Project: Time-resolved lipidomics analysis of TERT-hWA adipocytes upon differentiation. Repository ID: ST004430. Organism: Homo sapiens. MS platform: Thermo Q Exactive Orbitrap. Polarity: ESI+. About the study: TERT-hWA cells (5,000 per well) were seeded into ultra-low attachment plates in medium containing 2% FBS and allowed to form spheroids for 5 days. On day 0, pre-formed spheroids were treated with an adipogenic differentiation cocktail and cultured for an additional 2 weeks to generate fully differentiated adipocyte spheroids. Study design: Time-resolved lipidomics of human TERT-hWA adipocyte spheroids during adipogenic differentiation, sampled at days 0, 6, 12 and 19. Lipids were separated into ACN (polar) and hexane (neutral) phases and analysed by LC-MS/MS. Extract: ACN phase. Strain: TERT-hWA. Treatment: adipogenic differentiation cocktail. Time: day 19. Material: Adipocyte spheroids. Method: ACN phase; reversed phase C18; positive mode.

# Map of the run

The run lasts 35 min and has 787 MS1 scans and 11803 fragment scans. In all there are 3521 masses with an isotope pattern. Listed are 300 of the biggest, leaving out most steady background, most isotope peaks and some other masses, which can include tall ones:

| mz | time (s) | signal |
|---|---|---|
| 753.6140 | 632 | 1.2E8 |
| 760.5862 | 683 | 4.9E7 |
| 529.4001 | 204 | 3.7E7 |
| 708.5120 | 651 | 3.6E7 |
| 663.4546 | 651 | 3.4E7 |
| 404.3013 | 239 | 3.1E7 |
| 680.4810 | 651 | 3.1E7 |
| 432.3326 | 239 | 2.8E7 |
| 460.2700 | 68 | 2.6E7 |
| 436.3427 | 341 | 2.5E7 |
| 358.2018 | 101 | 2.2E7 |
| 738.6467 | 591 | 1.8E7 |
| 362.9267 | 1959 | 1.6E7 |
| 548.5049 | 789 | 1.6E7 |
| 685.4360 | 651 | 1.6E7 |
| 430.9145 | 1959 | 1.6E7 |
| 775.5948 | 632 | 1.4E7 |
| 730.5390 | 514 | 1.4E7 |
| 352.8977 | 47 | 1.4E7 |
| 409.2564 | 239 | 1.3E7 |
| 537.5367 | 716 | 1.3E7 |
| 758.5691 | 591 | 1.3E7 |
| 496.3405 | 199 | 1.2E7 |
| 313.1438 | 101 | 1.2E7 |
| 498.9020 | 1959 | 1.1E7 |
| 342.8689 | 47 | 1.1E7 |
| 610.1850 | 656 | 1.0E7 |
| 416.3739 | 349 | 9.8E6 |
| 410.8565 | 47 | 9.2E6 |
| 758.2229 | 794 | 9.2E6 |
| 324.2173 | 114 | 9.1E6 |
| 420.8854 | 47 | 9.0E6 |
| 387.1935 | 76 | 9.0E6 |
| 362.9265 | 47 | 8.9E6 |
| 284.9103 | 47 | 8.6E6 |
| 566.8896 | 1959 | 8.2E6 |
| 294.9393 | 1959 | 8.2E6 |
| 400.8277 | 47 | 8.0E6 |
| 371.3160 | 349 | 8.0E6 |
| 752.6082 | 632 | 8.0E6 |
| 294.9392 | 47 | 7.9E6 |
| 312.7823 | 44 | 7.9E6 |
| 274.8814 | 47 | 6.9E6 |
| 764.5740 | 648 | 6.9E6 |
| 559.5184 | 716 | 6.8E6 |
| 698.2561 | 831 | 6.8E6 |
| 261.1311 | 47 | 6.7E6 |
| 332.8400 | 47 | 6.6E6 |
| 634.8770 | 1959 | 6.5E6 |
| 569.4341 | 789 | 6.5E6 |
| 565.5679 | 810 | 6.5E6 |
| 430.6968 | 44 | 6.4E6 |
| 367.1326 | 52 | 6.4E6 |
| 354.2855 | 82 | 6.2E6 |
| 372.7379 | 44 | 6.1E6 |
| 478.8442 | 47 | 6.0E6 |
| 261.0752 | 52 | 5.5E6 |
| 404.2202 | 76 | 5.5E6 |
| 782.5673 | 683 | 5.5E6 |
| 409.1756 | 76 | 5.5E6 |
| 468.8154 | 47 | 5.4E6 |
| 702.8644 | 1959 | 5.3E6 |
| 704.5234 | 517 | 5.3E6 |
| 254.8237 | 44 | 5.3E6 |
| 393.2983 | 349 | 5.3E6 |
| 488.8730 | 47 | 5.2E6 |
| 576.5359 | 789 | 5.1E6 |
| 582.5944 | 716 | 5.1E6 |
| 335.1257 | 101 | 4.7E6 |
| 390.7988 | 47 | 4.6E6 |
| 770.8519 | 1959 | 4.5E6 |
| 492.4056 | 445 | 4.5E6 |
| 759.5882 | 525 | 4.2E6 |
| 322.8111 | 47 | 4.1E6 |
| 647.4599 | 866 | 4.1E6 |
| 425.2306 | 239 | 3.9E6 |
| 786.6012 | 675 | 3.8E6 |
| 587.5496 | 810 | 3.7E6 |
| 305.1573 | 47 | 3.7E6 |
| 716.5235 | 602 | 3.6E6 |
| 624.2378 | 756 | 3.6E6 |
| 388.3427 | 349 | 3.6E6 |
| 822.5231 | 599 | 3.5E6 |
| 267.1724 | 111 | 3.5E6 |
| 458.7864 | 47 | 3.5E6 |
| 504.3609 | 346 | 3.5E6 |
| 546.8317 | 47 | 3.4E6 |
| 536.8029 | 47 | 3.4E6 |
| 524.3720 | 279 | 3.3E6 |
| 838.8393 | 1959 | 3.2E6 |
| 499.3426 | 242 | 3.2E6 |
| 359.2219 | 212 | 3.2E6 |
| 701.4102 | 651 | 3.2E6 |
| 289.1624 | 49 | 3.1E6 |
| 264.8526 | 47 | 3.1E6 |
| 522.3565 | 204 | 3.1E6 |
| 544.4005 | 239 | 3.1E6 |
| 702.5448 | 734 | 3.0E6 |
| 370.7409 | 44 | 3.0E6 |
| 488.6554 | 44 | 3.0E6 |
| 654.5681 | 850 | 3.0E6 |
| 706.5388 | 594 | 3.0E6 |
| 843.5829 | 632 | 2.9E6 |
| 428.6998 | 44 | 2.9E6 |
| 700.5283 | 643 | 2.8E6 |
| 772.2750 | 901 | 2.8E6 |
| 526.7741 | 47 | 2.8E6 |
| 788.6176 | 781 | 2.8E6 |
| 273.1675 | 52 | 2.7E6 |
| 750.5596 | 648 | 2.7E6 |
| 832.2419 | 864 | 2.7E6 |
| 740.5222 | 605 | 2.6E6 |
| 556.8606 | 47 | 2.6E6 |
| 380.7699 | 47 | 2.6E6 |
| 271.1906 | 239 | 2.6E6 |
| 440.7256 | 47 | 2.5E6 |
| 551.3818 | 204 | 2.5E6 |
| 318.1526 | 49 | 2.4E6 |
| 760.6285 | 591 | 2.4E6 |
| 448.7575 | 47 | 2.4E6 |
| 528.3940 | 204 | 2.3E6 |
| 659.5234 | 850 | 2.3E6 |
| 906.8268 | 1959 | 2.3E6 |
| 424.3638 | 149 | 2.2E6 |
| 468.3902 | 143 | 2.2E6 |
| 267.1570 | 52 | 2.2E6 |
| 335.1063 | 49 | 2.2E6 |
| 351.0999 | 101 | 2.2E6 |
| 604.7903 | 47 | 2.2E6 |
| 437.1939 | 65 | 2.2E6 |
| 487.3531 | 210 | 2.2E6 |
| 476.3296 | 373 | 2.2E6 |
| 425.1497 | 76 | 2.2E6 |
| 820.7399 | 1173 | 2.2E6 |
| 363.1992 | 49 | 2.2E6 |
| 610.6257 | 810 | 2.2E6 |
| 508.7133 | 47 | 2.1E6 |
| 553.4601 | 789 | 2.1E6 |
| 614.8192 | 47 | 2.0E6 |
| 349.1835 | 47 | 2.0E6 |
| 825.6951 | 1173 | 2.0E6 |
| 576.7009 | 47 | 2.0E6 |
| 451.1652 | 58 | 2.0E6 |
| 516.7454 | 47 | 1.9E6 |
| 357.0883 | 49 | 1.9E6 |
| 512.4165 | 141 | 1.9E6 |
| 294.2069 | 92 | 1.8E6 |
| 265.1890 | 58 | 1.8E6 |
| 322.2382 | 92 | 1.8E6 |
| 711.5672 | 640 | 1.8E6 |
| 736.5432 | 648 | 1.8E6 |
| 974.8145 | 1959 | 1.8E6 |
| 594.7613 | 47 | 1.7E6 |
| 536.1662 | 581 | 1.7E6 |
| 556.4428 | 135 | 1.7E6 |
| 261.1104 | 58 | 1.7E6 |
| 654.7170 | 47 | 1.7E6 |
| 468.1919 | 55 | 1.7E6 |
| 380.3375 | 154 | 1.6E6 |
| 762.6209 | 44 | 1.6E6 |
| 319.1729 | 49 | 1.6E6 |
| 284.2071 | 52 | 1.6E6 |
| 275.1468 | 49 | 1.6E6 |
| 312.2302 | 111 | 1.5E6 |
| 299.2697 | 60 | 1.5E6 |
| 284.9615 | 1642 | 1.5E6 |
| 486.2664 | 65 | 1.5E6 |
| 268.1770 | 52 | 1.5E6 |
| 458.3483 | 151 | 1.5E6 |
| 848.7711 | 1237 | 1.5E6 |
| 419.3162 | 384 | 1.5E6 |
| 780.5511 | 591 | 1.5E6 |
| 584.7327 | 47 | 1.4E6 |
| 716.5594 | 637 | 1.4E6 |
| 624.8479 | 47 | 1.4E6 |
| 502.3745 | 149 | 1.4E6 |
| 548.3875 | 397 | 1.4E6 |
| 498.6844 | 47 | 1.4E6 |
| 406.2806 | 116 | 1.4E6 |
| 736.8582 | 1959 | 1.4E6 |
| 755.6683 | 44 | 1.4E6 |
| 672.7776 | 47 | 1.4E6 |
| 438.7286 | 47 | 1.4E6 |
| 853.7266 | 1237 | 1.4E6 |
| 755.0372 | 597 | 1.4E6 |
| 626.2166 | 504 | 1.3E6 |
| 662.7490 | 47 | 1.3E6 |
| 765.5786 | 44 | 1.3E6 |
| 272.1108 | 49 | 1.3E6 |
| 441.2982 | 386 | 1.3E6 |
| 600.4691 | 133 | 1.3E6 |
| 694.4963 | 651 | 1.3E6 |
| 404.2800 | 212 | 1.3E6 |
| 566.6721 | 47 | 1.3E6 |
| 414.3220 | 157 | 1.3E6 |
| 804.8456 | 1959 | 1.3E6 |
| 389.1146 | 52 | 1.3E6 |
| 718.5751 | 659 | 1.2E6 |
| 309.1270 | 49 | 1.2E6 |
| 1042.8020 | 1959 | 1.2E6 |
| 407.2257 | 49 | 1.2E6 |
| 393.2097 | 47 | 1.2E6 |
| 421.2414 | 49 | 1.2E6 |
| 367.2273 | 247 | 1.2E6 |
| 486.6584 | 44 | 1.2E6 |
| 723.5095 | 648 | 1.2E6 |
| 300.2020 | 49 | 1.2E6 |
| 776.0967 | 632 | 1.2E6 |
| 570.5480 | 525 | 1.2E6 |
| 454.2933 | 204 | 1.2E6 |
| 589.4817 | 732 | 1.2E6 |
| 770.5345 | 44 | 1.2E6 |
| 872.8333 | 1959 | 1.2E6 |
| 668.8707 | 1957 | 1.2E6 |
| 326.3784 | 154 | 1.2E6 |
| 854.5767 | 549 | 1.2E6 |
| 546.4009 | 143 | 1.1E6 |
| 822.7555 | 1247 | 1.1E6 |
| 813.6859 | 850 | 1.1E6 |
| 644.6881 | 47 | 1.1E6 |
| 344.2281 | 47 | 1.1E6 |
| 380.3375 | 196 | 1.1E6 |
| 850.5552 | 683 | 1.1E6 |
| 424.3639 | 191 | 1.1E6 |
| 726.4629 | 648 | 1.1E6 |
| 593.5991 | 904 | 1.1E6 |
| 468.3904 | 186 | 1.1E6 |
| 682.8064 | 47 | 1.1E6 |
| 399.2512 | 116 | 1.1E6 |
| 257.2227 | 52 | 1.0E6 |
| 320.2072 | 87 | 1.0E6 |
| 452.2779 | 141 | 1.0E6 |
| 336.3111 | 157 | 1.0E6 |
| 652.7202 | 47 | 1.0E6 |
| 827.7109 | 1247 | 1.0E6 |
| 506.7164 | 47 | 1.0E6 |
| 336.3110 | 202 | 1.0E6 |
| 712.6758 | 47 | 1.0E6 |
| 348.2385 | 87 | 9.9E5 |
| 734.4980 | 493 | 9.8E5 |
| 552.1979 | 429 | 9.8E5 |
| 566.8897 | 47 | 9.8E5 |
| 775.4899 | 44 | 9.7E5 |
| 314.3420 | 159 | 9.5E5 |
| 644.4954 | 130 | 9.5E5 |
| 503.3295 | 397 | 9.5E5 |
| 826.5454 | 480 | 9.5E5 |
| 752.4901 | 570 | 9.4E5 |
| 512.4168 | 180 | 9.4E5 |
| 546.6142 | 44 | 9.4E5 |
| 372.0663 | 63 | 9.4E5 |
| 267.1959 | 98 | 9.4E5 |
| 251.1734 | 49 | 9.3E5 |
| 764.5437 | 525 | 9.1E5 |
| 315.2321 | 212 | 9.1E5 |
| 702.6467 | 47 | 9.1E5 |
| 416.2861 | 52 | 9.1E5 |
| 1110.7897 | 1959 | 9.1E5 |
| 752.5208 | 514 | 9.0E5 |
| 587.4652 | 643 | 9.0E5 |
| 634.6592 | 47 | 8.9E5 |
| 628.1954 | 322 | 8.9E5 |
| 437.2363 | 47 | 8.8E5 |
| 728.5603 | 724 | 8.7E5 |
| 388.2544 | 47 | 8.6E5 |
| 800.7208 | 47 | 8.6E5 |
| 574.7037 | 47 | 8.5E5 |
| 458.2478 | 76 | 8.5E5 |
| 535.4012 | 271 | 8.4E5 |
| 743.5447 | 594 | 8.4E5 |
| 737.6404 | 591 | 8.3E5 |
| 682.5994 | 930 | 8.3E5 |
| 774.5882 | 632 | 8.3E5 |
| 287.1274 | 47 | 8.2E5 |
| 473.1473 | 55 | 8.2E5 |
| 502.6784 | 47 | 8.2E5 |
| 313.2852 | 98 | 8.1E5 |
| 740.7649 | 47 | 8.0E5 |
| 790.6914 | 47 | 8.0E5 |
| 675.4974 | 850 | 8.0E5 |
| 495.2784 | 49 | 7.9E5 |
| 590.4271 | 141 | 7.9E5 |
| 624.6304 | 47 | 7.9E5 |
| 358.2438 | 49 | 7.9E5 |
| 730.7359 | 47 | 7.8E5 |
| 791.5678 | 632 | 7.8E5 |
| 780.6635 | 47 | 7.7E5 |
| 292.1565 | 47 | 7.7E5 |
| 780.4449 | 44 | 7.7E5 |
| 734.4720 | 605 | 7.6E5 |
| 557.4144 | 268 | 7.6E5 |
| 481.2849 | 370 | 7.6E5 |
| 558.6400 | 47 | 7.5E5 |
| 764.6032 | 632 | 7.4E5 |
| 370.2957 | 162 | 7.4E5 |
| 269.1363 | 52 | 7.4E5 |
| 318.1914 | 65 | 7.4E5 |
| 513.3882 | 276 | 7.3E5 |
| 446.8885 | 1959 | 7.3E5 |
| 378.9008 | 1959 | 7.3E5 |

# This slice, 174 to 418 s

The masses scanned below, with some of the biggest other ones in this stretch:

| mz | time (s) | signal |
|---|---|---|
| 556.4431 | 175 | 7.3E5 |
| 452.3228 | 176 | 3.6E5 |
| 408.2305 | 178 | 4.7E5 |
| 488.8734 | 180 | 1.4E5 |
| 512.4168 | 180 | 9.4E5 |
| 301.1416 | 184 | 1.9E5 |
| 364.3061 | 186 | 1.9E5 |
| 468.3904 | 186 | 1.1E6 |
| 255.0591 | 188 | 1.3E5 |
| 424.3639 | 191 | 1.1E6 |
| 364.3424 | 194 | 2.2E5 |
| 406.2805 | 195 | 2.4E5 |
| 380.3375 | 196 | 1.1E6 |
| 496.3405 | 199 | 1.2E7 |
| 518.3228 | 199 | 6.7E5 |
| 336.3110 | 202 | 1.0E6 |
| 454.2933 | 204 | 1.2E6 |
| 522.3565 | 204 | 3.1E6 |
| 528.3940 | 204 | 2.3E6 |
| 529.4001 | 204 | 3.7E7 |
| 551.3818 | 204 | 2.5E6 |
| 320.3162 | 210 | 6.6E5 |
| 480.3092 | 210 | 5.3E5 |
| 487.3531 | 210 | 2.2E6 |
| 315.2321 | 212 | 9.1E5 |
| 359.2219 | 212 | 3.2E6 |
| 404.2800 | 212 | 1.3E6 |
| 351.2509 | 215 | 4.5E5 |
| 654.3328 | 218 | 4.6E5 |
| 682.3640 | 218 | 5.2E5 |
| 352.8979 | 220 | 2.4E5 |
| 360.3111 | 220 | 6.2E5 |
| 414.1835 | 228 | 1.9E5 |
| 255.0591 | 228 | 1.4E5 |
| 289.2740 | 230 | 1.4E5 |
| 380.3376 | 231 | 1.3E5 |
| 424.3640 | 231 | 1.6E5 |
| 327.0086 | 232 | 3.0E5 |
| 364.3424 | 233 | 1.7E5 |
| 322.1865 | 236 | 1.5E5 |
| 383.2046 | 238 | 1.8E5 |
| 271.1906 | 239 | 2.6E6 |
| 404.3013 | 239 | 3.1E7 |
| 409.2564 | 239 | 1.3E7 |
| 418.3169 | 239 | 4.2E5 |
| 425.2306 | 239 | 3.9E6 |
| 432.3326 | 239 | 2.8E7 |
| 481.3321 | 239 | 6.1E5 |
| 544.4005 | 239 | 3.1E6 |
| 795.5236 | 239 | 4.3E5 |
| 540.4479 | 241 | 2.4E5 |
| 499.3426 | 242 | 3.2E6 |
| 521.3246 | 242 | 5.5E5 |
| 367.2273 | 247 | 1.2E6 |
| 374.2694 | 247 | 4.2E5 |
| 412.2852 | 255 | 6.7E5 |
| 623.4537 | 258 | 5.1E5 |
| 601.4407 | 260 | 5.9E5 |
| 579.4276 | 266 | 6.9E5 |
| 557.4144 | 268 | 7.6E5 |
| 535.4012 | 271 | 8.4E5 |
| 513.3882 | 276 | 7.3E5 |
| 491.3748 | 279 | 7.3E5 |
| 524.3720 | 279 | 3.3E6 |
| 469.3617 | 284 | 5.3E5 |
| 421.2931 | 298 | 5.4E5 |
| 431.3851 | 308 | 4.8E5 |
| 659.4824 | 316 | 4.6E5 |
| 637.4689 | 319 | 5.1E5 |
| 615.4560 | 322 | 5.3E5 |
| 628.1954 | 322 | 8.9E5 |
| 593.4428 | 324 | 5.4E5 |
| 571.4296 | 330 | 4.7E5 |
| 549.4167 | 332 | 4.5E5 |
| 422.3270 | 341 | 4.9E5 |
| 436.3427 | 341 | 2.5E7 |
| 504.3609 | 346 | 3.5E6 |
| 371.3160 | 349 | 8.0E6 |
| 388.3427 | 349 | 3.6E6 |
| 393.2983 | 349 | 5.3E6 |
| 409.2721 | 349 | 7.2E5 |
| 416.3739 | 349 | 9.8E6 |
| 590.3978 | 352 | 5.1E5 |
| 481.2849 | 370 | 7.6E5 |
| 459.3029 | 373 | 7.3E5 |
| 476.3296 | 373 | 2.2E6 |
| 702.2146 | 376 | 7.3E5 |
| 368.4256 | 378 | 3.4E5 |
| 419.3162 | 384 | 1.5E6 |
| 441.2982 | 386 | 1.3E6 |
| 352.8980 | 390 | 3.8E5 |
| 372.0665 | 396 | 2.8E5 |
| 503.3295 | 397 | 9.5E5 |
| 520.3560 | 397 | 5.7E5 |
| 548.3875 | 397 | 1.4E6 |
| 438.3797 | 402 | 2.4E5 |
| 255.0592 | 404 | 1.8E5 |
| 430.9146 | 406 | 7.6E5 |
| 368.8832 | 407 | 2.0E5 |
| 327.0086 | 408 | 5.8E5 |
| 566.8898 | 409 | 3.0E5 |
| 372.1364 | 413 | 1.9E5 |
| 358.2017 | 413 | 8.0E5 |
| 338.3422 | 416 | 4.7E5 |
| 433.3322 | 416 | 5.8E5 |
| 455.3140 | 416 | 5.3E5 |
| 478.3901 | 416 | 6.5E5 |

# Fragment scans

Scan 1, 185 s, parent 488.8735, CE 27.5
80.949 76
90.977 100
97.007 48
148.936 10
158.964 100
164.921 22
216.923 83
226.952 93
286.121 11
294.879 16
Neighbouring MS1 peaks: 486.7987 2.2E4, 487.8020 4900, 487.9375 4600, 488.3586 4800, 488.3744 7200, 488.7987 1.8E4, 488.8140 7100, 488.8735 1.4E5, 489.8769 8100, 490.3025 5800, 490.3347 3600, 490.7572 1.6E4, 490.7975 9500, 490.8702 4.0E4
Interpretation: Likely inorganic or metal-containing ion. Estimated probability 0.80.

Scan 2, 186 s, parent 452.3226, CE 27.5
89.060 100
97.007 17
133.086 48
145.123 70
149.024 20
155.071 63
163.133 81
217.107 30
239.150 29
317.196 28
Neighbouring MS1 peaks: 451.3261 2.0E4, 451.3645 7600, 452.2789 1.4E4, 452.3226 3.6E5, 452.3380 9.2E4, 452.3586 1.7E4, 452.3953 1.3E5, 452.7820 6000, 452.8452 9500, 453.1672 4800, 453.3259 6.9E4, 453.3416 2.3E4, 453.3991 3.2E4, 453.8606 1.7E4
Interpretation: [M+NH4]+ of C22H42O8, probably Bis[2-(2-butoxyethoxy)ethyl] hexandioate, CCCCOCCOCCOC(=O)CCCCC(=O)OCCOCCOCCCC. Estimated probability 0.71.
Ranked candidates for C22H42O8 [M+NH4]+:
  Bis[2-(2-butoxyethoxy)ethyl] hexandioate, CCCCOCCOCCOC(=O)CCCCC(=O)OCCOCCOCCCC: 0.71
  not listed: 0.29
Annotated peaks:
  239.150 C10H23O6+
  217.107 C10H17O5+
  163.133 C8H19O3+
  155.071 C8H11O3+
  149.024 C8H5O3+
  145.123 C8H17O2+
  133.086 C6H13O3+
  89.060 C4H9O2+

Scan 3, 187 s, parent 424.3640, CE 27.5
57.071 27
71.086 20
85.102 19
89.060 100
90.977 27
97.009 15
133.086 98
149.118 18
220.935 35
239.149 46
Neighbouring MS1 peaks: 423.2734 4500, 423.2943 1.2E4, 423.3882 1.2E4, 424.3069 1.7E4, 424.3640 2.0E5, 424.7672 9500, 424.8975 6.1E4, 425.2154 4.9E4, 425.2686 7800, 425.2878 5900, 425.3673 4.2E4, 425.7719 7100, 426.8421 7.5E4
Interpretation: Tentatively Laureth-5, CCCCCCCCCCCCOCCOCCOCCOCCOCCO or a related isomer (C22H46O6, [M+NH4]+). Estimated probability 0.59.
Annotated peaks:
  239.149 C10H23O6+
  149.118 C7H17O3+
  85.102 C6H13+
  71.086 C5H11+
  57.071 C4H9+

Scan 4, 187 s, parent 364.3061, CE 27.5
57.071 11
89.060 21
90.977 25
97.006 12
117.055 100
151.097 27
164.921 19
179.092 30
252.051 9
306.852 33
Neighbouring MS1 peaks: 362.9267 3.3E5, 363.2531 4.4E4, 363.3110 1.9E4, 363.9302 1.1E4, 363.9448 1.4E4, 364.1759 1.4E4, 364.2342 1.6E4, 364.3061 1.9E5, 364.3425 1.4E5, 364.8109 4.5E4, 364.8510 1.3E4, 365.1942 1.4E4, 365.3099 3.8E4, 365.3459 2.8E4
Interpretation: Tentatively methyl 2-[2-(2-dodecoxyethoxy)ethoxy]acetate, CCCCCCCCCCCCOCCOCCOCC(=O)OC or a related isomer (C19H38O5, [M+NH4]+). Estimated probability 0.53. The spectrum may be mixed.
Annotated peaks:
  179.092 C7H15O5+
  151.097 C6H15O4+
  117.055 C5H9O3+
  57.071 C4H9+

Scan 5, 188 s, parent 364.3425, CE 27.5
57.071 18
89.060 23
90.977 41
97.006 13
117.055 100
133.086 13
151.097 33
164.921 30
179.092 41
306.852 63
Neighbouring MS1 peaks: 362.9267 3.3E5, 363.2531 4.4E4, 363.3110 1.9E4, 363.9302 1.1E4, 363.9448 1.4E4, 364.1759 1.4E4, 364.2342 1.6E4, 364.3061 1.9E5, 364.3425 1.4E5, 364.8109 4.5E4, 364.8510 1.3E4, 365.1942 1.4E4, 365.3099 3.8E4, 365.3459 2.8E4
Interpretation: Tentative composition C20H46NO4+. This scan alone may not settle the call. Some main peaks are unassigned, so the spectrum may be mixed. The spectrum may be mixed.

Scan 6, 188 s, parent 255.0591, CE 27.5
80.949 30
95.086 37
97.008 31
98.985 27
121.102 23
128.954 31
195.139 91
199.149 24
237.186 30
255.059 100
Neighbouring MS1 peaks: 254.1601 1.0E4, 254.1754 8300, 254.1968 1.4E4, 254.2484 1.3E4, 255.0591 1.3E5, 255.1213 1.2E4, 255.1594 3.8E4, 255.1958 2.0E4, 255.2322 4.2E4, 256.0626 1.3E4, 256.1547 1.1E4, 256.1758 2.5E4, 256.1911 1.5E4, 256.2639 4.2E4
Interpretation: Unknown.

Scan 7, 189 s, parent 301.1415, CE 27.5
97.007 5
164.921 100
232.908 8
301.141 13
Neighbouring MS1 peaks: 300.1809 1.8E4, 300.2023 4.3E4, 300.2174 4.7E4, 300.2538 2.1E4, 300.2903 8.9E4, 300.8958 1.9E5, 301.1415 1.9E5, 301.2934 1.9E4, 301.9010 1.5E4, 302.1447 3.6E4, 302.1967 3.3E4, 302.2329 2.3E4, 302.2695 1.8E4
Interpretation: The ion is C16H22NaO4+. This ion alone may not settle the call. Some main peaks are unassigned, so the spectrum may be mixed. The spectrum may be mixed.

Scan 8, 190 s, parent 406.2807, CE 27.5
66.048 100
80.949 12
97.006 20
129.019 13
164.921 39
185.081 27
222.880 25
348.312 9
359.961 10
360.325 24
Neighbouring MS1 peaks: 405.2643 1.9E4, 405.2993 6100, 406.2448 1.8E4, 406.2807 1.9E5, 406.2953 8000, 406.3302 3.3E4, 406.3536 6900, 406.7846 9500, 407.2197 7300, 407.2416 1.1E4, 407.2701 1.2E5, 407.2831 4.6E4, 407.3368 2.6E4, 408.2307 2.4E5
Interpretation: Tentative composition C20H40NO7+. This spectrum alone may not be enough to confirm it. Some main peaks are unassigned, so the spectrum may be mixed.

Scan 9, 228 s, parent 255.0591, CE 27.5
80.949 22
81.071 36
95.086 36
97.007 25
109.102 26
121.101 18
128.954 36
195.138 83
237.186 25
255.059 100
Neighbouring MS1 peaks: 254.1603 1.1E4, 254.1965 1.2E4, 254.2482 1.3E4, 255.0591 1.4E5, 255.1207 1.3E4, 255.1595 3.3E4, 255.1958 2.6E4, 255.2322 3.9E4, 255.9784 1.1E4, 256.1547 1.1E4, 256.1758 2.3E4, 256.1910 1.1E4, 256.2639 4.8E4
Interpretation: Unknown.

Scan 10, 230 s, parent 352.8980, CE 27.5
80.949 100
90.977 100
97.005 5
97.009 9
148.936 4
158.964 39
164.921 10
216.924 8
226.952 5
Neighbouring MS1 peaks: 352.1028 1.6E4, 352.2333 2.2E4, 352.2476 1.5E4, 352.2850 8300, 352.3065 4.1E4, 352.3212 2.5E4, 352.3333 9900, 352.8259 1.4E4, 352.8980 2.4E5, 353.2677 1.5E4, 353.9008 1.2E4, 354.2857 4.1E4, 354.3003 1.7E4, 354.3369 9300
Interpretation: Likely inorganic or metal-containing ion. Estimated probability 0.80.

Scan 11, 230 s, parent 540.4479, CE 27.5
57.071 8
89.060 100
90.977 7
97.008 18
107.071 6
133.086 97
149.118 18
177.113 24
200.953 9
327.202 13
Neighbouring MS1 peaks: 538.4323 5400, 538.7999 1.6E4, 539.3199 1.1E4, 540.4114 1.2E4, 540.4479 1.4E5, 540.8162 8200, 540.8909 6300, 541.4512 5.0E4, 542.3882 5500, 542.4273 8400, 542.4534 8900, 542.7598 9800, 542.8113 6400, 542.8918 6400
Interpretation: Tentatively CCCCCCCCCCCCCCOCCOCCOCCOCCOCCOCCOCCO or a related isomer (C28H58O8, [M+NH4]+). Estimated probability 0.56.
Annotated peaks:
  327.202 C14H31O8+
  149.118 C7H17O3+
  107.071 C4H11O3+
  57.071 C4H9+

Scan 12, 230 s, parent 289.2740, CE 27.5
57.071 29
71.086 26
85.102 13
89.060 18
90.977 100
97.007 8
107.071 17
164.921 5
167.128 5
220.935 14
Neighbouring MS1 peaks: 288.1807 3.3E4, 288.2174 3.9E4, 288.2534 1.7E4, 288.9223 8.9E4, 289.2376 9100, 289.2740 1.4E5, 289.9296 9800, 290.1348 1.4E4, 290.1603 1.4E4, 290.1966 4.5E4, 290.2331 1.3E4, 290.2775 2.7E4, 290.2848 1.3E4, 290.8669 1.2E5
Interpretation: Likely formula C17H36O3 ([M+H]+, ion C17H37O3+).

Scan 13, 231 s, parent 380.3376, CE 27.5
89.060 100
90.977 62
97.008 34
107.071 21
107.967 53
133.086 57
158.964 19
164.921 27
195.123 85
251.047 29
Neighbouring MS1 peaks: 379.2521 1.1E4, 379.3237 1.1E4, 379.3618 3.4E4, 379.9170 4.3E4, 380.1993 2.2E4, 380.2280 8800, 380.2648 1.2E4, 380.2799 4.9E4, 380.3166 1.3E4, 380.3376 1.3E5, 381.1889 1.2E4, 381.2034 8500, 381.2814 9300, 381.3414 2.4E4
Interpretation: Likely 3,6,9,12-Tetraoxatetracosan-1-ol, CCCCCCCCCCCCOCCOCCOCCOCCO or a close isomer (C20H42O5, [M+NH4]+). Estimated probability 0.78. The spectrum may be mixed.
Ranked candidates for C20H42O5 [M+NH4]+:
  3,6,9,12-Tetraoxatetracosan-1-ol, CCCCCCCCCCCCOCCOCCOCCOCCO: 0.20
  2-[2-[2-(2-dodecan-2-yloxyethoxy)ethoxy]ethoxy]ethanol, CCCCCCCCCCC(C)OCCOCCOCCOCCO: 0.12
  2-[2-[2-(2-dodecan-3-yloxyethoxy)ethoxy]ethoxy]ethanol, CCCCCCCCCC(CC)OCCOCCOCCOCCO: 0.06
  not listed: 0.62
Annotated peaks:
  195.123 C8H19O5+
  107.071 C4H11O3+

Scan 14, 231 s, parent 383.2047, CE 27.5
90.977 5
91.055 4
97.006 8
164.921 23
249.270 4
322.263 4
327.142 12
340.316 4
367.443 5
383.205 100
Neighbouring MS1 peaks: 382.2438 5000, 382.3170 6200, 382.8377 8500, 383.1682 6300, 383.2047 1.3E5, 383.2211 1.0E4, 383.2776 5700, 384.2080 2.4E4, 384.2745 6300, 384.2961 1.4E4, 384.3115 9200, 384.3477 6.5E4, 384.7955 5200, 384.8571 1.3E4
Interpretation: Tentative composition C18H32NaO7+.

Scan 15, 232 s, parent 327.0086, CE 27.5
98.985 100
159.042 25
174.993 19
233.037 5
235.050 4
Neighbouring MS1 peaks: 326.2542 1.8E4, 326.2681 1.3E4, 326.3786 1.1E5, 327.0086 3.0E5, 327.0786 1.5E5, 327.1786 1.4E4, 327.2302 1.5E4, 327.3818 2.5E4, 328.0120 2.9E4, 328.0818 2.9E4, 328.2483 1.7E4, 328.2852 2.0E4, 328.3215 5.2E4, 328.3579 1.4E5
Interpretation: Tentative composition C9H19Cl3O4P+.

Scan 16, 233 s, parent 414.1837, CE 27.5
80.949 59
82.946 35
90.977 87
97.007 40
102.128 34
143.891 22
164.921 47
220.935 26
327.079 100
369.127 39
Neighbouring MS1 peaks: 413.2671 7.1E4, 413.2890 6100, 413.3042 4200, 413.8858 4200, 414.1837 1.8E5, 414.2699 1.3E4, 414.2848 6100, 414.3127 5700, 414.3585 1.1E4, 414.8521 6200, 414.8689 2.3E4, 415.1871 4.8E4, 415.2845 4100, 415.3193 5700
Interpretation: Neutral losses: C2H7N to 369.127. Small ions: 102.128 C6H16N+.

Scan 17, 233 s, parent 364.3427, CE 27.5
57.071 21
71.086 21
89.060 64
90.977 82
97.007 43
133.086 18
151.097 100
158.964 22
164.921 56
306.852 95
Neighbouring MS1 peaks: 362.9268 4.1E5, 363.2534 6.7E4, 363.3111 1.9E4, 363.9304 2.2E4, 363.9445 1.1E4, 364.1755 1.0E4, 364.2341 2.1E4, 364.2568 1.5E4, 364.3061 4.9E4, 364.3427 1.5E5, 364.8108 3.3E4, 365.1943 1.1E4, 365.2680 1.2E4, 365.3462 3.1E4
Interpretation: Tentatively 2-[2-(2-tetradecoxyethoxy)ethoxy]ethanol, CCCCCCCCCCCCCCOCCOCCOCCO or a related isomer (C20H42O4, [M+NH4]+). Some main peaks are unassigned, so the spectrum may be mixed. The spectrum may be mixed.

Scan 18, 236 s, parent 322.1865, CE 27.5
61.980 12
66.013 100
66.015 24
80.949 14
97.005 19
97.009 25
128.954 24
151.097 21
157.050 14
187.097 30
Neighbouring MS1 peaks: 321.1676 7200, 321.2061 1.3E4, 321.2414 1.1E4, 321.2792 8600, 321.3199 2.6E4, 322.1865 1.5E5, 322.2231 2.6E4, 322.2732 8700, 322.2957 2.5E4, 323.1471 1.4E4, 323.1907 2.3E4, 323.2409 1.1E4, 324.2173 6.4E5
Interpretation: Small ions: 151.097 C6H15O4+.

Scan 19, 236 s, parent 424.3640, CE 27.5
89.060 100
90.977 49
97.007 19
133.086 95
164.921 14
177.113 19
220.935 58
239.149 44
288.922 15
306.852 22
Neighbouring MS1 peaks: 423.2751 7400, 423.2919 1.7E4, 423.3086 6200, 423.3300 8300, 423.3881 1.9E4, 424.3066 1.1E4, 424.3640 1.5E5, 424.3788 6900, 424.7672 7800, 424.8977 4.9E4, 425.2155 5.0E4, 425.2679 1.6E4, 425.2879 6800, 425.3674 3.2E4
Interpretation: Tentatively Laureth-5, CCCCCCCCCCCCOCCOCCOCCOCCOCCO or a related isomer (C22H46O6, [M+NH4]+). Estimated probability 0.59.
Annotated peaks:
  239.149 C10H23O6+

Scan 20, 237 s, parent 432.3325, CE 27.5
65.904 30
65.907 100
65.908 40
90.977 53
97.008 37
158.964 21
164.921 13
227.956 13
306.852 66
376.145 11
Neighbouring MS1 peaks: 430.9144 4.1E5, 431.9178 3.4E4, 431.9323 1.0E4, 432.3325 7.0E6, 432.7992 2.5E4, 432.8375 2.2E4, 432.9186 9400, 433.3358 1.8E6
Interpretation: Tentative composition C23H46NO6+. This spectrum alone may not be enough to confirm it. Some main peaks are unassigned, so the spectrum may be mixed.

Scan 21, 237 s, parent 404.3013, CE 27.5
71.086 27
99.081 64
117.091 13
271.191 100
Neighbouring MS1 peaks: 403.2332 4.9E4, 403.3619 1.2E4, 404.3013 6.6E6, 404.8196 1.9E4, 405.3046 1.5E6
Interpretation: [M+NH4]+ of C21H38O6; best candidate, uncertain: Tricaproin (C6:0), CCCCCC(=O)OCC(COC(=O)CCCCC)OC(=O)CCCCC. Estimated probability 0.62.
Ranked candidates for C21H38O6 [M+NH4]+:
  Tricaproin (C6:0), CCCCCC(=O)OCC(COC(=O)CCCCC)OC(=O)CCCCC: 0.62
  not listed: 0.38
Annotated peaks:
  271.191 C15H27O4+
  117.091 C6H13O2+
  99.081 C6H11O+
  71.086 C5H11+

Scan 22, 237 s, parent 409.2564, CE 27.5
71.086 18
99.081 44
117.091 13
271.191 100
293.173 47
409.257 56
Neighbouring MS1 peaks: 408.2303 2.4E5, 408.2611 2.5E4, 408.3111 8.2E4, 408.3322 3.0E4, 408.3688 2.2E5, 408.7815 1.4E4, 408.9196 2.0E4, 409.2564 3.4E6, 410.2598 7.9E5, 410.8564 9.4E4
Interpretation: Appears at about the same time as scan 21, and together they fit one molecule, C21H38O6, as [M+NH4]+ there and [M+Na]+ here. [M+Na]+ of C21H38O6, probably Tricaproin (C6:0), CCCCCC(=O)OCC(COC(=O)CCCCC)OC(=O)CCCCC. Estimated probability 0.71.
Ranked candidates for C21H38O6 [M+Na]+:
  Tricaproin (C6:0), CCCCCC(=O)OCC(COC(=O)CCCCC)OC(=O)CCCCC: 0.71
  2,3-bis(2-methylpentanoyloxy)propyl 2-methylpentanoate, CCCC(C)C(=O)OCC(COC(=O)C(C)CCC)OC(=O)C(C)CCC: 0.04
  2,3-bis(2-ethylbutanoyloxy)propyl 2-ethylbutanoate, CCC(CC)C(=O)OCC(COC(=O)C(CC)CC)OC(=O)C(CC)CC: 0.04
  not listed: 0.21
Annotated peaks:
  409.257 C21H38NaO6+ precursor
  293.173 C15H26NaO4+
  271.191 C15H27O4+
  117.091 C6H13O2+
  99.081 C6H11O+
  71.086 C5H11+

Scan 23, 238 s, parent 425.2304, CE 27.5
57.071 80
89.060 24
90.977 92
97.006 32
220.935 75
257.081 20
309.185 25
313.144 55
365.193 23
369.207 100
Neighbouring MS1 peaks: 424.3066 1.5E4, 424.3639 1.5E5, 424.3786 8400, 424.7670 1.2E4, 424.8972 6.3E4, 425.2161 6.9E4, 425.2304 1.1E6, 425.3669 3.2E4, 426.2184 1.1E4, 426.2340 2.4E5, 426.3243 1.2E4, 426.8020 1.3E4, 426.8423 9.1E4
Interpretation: Appears at about the same time as scan 22, and the two masses fit one molecule, C21H38O6, as [M+Na]+ there and [M+K]+ here. That would make the ion C21H38KO6+.

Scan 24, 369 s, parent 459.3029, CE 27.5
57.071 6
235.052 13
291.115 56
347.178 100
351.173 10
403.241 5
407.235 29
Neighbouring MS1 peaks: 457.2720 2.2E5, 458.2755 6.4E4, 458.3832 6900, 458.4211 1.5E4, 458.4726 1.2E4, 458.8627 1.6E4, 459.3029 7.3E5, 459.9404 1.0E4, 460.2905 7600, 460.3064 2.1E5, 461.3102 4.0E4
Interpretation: [M+H]+ of C28H43O3P; best candidate, uncertain: bis(2,4-ditert-butylphenyl) hydrogen phosphite, CC(C)(C)c1ccc(OP(O)Oc2ccc(C(C)(C)C)cc2C(C)(C)C)c(C(C)(C)C)c1. Estimated probability 0.60.
Ranked candidates for C28H43O3P [M+H]+:
  bis(2,4-ditert-butylphenyl) hydrogen phosphite, CC(C)(C)c1ccc(OP(O)Oc2ccc(C(C)(C)C)cc2C(C)(C)C)c(C(C)(C)C)c1: 0.60
  not listed: 0.40
Annotated peaks:
  403.241 C24H36O3P+
  347.178 C20H28O3P+
  291.115 C16H20O3P+
  235.052 C12H12O3P+
  57.071 C4H9+

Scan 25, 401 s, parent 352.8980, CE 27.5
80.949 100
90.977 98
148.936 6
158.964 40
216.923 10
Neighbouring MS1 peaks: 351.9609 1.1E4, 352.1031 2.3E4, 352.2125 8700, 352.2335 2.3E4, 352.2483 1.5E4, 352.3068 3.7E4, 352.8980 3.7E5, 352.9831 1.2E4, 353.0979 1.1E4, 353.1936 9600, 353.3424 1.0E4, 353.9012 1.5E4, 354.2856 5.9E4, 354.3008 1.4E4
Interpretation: Likely inorganic or metal-containing ion. Estimated probability 0.80.

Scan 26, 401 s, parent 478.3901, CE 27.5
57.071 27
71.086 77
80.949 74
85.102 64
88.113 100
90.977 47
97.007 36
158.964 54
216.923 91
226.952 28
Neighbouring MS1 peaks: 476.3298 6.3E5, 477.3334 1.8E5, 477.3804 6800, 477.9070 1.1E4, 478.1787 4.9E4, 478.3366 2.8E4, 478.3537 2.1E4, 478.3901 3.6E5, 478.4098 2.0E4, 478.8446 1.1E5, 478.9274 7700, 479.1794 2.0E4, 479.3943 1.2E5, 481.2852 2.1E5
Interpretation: Tentative composition C29H52NO4+. This scan alone may not settle the call. Some main peaks are unassigned, so the spectrum may be mixed.

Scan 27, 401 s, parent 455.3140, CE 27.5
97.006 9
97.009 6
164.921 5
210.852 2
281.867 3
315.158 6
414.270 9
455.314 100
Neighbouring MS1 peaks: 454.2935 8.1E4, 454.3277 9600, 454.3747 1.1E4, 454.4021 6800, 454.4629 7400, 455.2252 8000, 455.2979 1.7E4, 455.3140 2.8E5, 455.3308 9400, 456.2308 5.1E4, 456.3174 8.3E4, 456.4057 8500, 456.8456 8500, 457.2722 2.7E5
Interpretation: The ion is C27H44NaO4+. This scan alone may not settle the call.

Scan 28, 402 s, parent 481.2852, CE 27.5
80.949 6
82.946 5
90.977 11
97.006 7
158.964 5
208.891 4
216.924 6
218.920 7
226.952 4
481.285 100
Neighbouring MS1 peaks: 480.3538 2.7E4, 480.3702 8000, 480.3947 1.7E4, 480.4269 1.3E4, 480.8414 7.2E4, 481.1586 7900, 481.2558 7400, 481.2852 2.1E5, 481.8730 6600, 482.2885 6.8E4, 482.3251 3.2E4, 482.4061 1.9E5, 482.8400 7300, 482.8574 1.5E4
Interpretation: This mass peaks at the same time as that of scan 24, and together they fit one molecule, C28H43O3P, as [M+H]+ there and [M+Na]+ here. So this ion is probably C28H43NaO3P+.

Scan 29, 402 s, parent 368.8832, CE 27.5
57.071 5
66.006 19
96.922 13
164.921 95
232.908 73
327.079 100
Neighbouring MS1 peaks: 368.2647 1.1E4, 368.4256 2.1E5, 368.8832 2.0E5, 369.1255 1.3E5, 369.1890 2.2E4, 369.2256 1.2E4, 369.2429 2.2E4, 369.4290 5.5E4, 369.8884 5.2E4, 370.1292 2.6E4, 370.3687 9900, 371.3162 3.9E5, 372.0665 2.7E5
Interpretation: Likely inorganic or metal-containing ion. Estimated probability 0.80. The spectrum may be mixed.

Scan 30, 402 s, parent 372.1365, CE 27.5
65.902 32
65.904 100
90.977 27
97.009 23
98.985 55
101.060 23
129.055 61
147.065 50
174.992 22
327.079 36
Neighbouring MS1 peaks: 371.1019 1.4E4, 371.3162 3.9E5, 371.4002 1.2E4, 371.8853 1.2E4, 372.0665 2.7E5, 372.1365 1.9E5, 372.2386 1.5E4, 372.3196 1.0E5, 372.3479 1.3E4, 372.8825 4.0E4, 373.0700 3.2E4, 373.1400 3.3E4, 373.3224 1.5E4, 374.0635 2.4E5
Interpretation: Neutral losses: C2H7N to 327.079. Small ions: 147.065 C6H11O4+, 129.055 C6H9O3+, 101.060 C5H9O2+. The spectrum may be mixed.

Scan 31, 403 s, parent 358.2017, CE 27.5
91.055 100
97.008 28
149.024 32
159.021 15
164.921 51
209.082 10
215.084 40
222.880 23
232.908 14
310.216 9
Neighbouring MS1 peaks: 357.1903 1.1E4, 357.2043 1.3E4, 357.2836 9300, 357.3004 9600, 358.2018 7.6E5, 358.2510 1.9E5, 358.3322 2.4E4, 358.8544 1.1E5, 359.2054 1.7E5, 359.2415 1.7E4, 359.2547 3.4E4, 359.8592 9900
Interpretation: Tentative composition C21H28NO4+. This scan alone may not settle the call. Some main peaks are unassigned, so the spectrum may be mixed.

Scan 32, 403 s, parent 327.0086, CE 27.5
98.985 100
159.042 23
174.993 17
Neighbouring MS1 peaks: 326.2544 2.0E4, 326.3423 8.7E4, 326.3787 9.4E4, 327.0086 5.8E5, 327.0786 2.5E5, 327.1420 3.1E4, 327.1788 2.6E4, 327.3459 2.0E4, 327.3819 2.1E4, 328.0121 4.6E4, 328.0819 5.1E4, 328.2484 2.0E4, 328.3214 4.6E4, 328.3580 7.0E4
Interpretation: Tentative composition C9H19Cl3O4P+.

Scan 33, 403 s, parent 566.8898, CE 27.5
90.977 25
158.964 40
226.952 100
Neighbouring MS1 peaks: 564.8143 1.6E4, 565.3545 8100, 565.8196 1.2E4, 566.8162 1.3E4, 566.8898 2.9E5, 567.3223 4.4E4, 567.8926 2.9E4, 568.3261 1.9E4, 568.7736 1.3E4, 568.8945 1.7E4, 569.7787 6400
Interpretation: Likely salt cluster ion. Estimated probability 0.80.

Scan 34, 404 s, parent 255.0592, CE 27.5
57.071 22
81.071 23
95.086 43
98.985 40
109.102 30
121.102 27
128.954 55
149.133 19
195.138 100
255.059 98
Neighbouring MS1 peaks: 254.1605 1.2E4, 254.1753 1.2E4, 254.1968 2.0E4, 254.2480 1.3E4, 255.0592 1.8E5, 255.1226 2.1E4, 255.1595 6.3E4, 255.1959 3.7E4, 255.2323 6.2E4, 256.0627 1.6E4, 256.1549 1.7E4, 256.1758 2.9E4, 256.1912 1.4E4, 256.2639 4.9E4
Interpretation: Not annotated. The spectrum may be mixed.

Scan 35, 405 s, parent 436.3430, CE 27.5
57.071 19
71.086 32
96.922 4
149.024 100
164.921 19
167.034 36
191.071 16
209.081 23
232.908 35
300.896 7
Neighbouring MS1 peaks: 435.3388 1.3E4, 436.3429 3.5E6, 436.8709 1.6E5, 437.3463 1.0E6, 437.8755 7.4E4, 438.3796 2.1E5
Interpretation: Tentatively Diisononyl phthalate, CC(C)CCCCCCOC(=O)c1ccccc1C(=O)OCCCCCCC(C)C or a related isomer (C26H42O4, [M+NH4]+). Estimated probability 0.68. Likely class: Benzene and substituted derivatives.
Ranked candidates for C26H42O4 [M+NH4]+:
  Diisononyl phthalate, CC(C)CCCCCCOC(=O)c1ccccc1C(=O)OCCCCCCC(C)C: 0.27
  3-O-pentadecyl 1-O-propyl benzene-1,3-dicarboxylate, CCCCCCCCCCCCCCCOC(=O)c1cccc(C(=O)OCCC)c1: 0.03
  Dinonyl phthalate, CCCCCCCCCOC(=O)c1ccccc1C(=O)OCCCCCCCCC: 0.03
  Octyl decyl phthalate, CCCCCCCCCCOC(=O)c1ccccc1C(=O)OCCCCCCCC: 0.03
  not listed: 0.64
Annotated peaks:
  209.081 C11H13O4+
  191.071 C11H11O3+
  167.034 C8H7O4+
  149.024 C8H5O3+
  71.086 C5H11+
  57.071 C4H9+

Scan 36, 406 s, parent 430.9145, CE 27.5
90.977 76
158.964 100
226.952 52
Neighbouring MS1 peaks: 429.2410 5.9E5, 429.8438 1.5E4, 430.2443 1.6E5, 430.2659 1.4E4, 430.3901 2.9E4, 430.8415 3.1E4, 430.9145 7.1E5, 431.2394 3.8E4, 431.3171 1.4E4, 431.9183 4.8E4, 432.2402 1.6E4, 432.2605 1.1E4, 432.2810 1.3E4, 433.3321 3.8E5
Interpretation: Likely salt cluster ion. Estimated probability 0.84.

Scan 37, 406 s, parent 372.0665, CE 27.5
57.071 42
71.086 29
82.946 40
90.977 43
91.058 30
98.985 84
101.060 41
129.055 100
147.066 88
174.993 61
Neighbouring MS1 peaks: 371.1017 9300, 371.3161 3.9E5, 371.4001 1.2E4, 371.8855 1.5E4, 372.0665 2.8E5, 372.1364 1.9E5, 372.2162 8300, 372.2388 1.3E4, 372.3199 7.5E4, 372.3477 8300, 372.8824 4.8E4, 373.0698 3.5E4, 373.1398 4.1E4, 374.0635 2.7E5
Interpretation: Small ions: 147.066 C6H11O4+, 129.055 C6H9O3+, 101.060 C5H9O2+. The spectrum may be mixed.

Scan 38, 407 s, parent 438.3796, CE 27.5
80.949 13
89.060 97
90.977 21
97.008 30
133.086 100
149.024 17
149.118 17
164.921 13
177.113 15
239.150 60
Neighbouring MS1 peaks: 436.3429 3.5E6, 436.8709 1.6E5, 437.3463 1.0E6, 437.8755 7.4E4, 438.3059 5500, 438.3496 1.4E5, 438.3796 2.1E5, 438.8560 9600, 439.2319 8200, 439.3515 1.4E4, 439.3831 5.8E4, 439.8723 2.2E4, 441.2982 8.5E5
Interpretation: Likely formula C23H48O6 ([M+NH4]+, ion C23H52NO6+). Estimated probability 0.89.
Annotated peaks:
  239.150 C10H23O6+
  149.118 C7H17O3+

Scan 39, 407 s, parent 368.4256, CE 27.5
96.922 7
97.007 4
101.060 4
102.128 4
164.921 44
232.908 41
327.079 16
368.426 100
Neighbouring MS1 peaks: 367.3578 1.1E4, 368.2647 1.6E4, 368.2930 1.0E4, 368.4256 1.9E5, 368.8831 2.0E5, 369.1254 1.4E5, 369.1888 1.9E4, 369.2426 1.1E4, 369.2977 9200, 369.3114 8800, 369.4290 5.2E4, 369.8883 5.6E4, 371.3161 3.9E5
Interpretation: Tentative composition C25H54N+. Some main peaks are unassigned, so the spectrum may be mixed. The spectrum may be mixed.

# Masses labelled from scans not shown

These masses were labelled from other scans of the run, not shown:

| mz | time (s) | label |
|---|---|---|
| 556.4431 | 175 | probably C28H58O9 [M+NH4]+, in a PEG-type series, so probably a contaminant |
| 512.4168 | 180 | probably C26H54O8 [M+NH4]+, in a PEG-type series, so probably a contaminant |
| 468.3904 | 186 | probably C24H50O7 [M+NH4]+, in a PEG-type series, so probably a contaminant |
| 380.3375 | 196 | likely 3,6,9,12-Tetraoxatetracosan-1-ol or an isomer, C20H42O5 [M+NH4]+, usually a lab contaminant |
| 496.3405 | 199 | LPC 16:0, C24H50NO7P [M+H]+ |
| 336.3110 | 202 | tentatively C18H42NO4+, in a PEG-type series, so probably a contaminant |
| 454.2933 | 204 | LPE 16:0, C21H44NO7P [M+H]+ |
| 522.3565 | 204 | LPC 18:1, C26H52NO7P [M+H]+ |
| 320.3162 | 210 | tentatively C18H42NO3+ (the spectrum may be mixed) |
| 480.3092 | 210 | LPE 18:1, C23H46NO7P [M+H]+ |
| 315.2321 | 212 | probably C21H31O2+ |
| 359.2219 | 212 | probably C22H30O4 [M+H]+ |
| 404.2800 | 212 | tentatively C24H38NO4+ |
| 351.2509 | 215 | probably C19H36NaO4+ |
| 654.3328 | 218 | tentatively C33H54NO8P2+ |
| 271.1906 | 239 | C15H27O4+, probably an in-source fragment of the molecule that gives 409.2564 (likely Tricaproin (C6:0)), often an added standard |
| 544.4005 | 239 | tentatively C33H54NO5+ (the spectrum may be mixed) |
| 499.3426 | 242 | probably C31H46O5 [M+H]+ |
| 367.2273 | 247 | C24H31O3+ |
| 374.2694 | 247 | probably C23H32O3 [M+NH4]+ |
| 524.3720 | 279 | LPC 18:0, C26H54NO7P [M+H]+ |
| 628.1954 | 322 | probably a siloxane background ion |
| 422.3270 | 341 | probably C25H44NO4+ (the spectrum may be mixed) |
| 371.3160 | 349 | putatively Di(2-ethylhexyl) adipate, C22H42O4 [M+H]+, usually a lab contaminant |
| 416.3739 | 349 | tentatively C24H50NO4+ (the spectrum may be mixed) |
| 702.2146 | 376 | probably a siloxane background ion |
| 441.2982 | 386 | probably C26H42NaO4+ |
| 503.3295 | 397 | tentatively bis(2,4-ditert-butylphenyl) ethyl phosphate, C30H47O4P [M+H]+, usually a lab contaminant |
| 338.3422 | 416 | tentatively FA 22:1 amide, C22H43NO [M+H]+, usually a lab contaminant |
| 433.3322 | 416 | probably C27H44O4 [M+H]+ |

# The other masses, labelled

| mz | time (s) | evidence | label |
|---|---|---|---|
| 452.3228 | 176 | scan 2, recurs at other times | likely Bis[2-(2-butoxyethoxy)ethyl] hexandioate, C22H42O8 [M+NH4]+, usually a lab contaminant (perhaps background, or a peak's tail) |
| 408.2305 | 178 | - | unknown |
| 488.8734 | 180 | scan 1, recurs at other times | probably an inorganic or metal-containing ion (perhaps background, or a peak's tail) |
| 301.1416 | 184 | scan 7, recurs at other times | probably C16H22NaO4+ (the spectrum may be mixed) (perhaps background, or a peak's tail) |
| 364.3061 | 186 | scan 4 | tentatively methyl 2-[2-(2-dodecoxyethoxy)ethoxy]acetate or an isomer, C19H38O5 [M+NH4]+ (the spectrum may be mixed), usually a lab contaminant |
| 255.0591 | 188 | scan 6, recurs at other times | unknown (perhaps background, or a peak's tail) |
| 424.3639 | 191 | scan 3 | tentatively Laureth-5 or an isomer, C22H46O6 [M+NH4]+, usually a lab contaminant |
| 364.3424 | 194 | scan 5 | tentatively C20H46NO4+ (the spectrum may be mixed) |
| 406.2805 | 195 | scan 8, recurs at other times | tentatively C20H40NO7+ (the spectrum may be mixed) (perhaps background, or a peak's tail) |
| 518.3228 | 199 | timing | probably [M+Na]+ of the molecule that gives 496.3405 (LPC 16:0) |
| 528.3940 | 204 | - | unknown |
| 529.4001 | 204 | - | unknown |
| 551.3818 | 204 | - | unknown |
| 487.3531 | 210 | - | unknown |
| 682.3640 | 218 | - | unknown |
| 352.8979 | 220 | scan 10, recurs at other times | probably an inorganic or metal-containing ion (perhaps background, or a peak's tail) |
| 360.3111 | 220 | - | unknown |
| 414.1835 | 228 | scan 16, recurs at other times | unknown (perhaps background, or a peak's tail) |
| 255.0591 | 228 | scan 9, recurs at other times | unknown (perhaps background, or a peak's tail) |
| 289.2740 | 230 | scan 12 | probably C17H36O3 [M+H]+ |
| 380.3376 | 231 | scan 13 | likely 3,6,9,12-Tetraoxatetracosan-1-ol or an isomer, C20H42O5 [M+NH4]+ (the spectrum may be mixed), usually a lab contaminant |
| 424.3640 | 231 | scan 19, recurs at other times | tentatively Laureth-5 or an isomer, C22H46O6 [M+NH4]+, usually a lab contaminant (perhaps background, or a peak's tail) |
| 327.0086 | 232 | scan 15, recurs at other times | tentatively C9H19Cl3O4P+ (perhaps background, or a peak's tail) |
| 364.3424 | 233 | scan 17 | tentatively 2-[2-(2-tetradecoxyethoxy)ethoxy]ethanol or an isomer, C20H42O4 [M+NH4]+ (the spectrum may be mixed), usually a lab contaminant |
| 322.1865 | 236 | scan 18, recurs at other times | unknown (perhaps background, or a peak's tail) |
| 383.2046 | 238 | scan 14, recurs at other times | tentatively C18H32NaO7+ (perhaps background, or a peak's tail) |
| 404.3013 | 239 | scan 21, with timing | probably [M+NH4]+ of the molecule that gives 409.2564 (likely Tricaproin (C6:0)), often an added standard |
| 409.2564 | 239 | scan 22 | likely Tricaproin (C6:0), C21H38O6 [M+Na]+, often an added standard |
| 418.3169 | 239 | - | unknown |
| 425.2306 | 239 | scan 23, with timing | probably [M+K]+ of the molecule that gives 409.2564 (likely Tricaproin (C6:0)), often an added standard |
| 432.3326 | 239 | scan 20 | tentatively C23H46NO6+ (the spectrum may be mixed) |
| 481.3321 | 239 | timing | probably [M+H-H2O]+ of the molecule that gives 499.3426 (C31H46O5) |
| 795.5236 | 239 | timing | probably [2M+Na]+ of the molecule that gives 409.2564 (likely Tricaproin (C6:0)), often an added standard |
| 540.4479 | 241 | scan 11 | tentatively CCCCCCCCCCCCCCOCCOCCOCCOCCOCCOCCOCCO or an isomer, C28H58O8 [M+NH4]+, usually a lab contaminant |
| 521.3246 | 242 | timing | probably [M+Na]+ of the molecule that gives 499.3426 (C31H46O5) |
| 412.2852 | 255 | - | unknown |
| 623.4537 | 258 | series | likely an ethoxylated polymer, in a series with steps of C2H4O |
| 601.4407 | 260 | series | likely an ethoxylated polymer, in a series with steps of C2H4O |
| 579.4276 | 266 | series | likely an ethoxylated polymer, in a series with steps of C2H4O |
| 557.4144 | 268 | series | likely an ethoxylated polymer, in a series with steps of C2H4O |
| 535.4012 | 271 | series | likely an ethoxylated polymer, in a series with steps of C2H4O |
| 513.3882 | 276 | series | likely an ethoxylated polymer, in a series with steps of C2H4O |
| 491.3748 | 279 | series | likely an ethoxylated polymer, in a series with steps of C2H4O |
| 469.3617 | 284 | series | likely an ethoxylated polymer, in a series with steps of C2H4O |
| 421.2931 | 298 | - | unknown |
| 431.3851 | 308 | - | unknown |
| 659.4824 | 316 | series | likely an ethoxylated polymer, in a series with steps of C2H4O |
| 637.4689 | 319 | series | likely an ethoxylated polymer, in a series with steps of C2H4O |
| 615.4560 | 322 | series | likely an ethoxylated polymer, in a series with steps of C2H4O |
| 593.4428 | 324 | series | likely an ethoxylated polymer, in a series with steps of C2H4O |
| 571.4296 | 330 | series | likely an ethoxylated polymer, in a series with steps of C2H4O |
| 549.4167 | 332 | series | likely an ethoxylated polymer, in a series with steps of C2H4O |
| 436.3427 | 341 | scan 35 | tentatively Diisononyl phthalate or an isomer, C26H42O4 [M+NH4]+, usually a lab contaminant |
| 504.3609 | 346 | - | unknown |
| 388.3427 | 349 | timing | probably [M+NH4]+ of the molecule that gives 371.3160 (putatively Di(2-ethylhexyl) adipate), usually a lab contaminant |
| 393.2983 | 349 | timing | probably [M+Na]+ of the molecule that gives 371.3160 (putatively Di(2-ethylhexyl) adipate), usually a lab contaminant |
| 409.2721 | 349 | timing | probably [M+K]+ of the molecule that gives 371.3160 (putatively Di(2-ethylhexyl) adipate), usually a lab contaminant |
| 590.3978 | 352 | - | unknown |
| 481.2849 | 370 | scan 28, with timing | probably [M+Na]+ of the molecule that gives 459.3029 (C28H43O3P), usually a lab contaminant |
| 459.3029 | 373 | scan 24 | tentatively bis(2,4-ditert-butylphenyl) hydrogen phosphite, C28H43O3P [M+H]+, usually a lab contaminant |
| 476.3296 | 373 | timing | probably [M+NH4]+ of the molecule that gives 459.3029 (C28H43O3P), usually a lab contaminant |
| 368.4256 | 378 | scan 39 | tentatively C25H54N+ (the spectrum may be mixed) |
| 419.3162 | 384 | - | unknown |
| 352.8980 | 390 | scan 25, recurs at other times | probably an inorganic or metal-containing ion (perhaps background, or a peak's tail) |
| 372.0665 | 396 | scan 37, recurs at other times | unknown (perhaps background, or a peak's tail) |
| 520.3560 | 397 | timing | probably [M+NH4]+ of the molecule that gives 503.3295 (tentatively bis(2,4-ditert-butylphenyl) ethyl phosphate), usually a lab contaminant |
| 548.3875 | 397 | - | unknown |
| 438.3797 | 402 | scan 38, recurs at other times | probably C23H48O6 [M+NH4]+ (perhaps background, or a peak's tail) |
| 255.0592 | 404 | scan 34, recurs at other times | unknown (perhaps background, or a peak's tail) |
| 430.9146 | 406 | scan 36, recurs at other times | probably a salt cluster ion (perhaps background, or a peak's tail) |
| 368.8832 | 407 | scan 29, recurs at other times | probably an inorganic or metal-containing ion (perhaps background, or a peak's tail) |
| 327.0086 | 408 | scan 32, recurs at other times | tentatively C9H19Cl3O4P+ (perhaps background, or a peak's tail) |
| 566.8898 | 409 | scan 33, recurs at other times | probably a salt cluster ion (perhaps background, or a peak's tail) |
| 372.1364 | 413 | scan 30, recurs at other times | unknown (perhaps background, or a peak's tail) |
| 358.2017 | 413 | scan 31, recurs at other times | tentatively C21H28NO4+ (the spectrum may be mixed) (perhaps background, or a peak's tail) |
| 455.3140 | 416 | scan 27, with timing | probably [M+Na]+ of the molecule that gives 433.3322 (C27H44O4) |
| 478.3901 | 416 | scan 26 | tentatively C29H52NO4+ (the spectrum may be mixed) |

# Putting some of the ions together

- At 199 s, 2 masses probably come from one molecule, LPC 16:0 (C24H50NO7P): 496.3405 [M+H]+ and 518.3228 [M+Na]+.
- At 239 s, 5 masses probably come from one molecule, likely Tricaproin (C6:0) (C21H38O6), often an added standard: 409.2564 [M+Na]+, 404.3013 [M+NH4]+, 425.2306 [M+K]+, 795.5236 [2M+Na]+ and 271.1906 fragment.
- At 242 s, 3 masses probably come from one molecule, C31H46O5: 499.3426 [M+H]+, 521.3246 [M+Na]+ and 481.3321 [M+H-H2O]+.
- At 349 s, 4 masses probably come from one molecule, putatively Di(2-ethylhexyl) adipate (C22H42O4), usually a lab contaminant: 371.3160 [M+H]+, 393.2983 [M+Na]+, 388.3427 [M+NH4]+ and 409.2721 [M+K]+.
- At 373 s, 3 masses probably come from one molecule, tentatively bis(2,4-ditert-butylphenyl) hydrogen phosphite (C28H43O3P), usually a lab contaminant: 459.3029 [M+H]+, 481.2849 [M+Na]+ and 476.3296 [M+NH4]+.
- At 397 s, 2 masses probably come from one molecule, tentatively bis(2,4-ditert-butylphenyl) ethyl phosphate (C30H47O4P), usually a lab contaminant: 503.3295 [M+H]+ and 520.3560 [M+NH4]+.
- At 416 s, 2 masses probably come from one molecule, C27H44O4: 433.3322 [M+H]+ and 455.3140 [M+Na]+.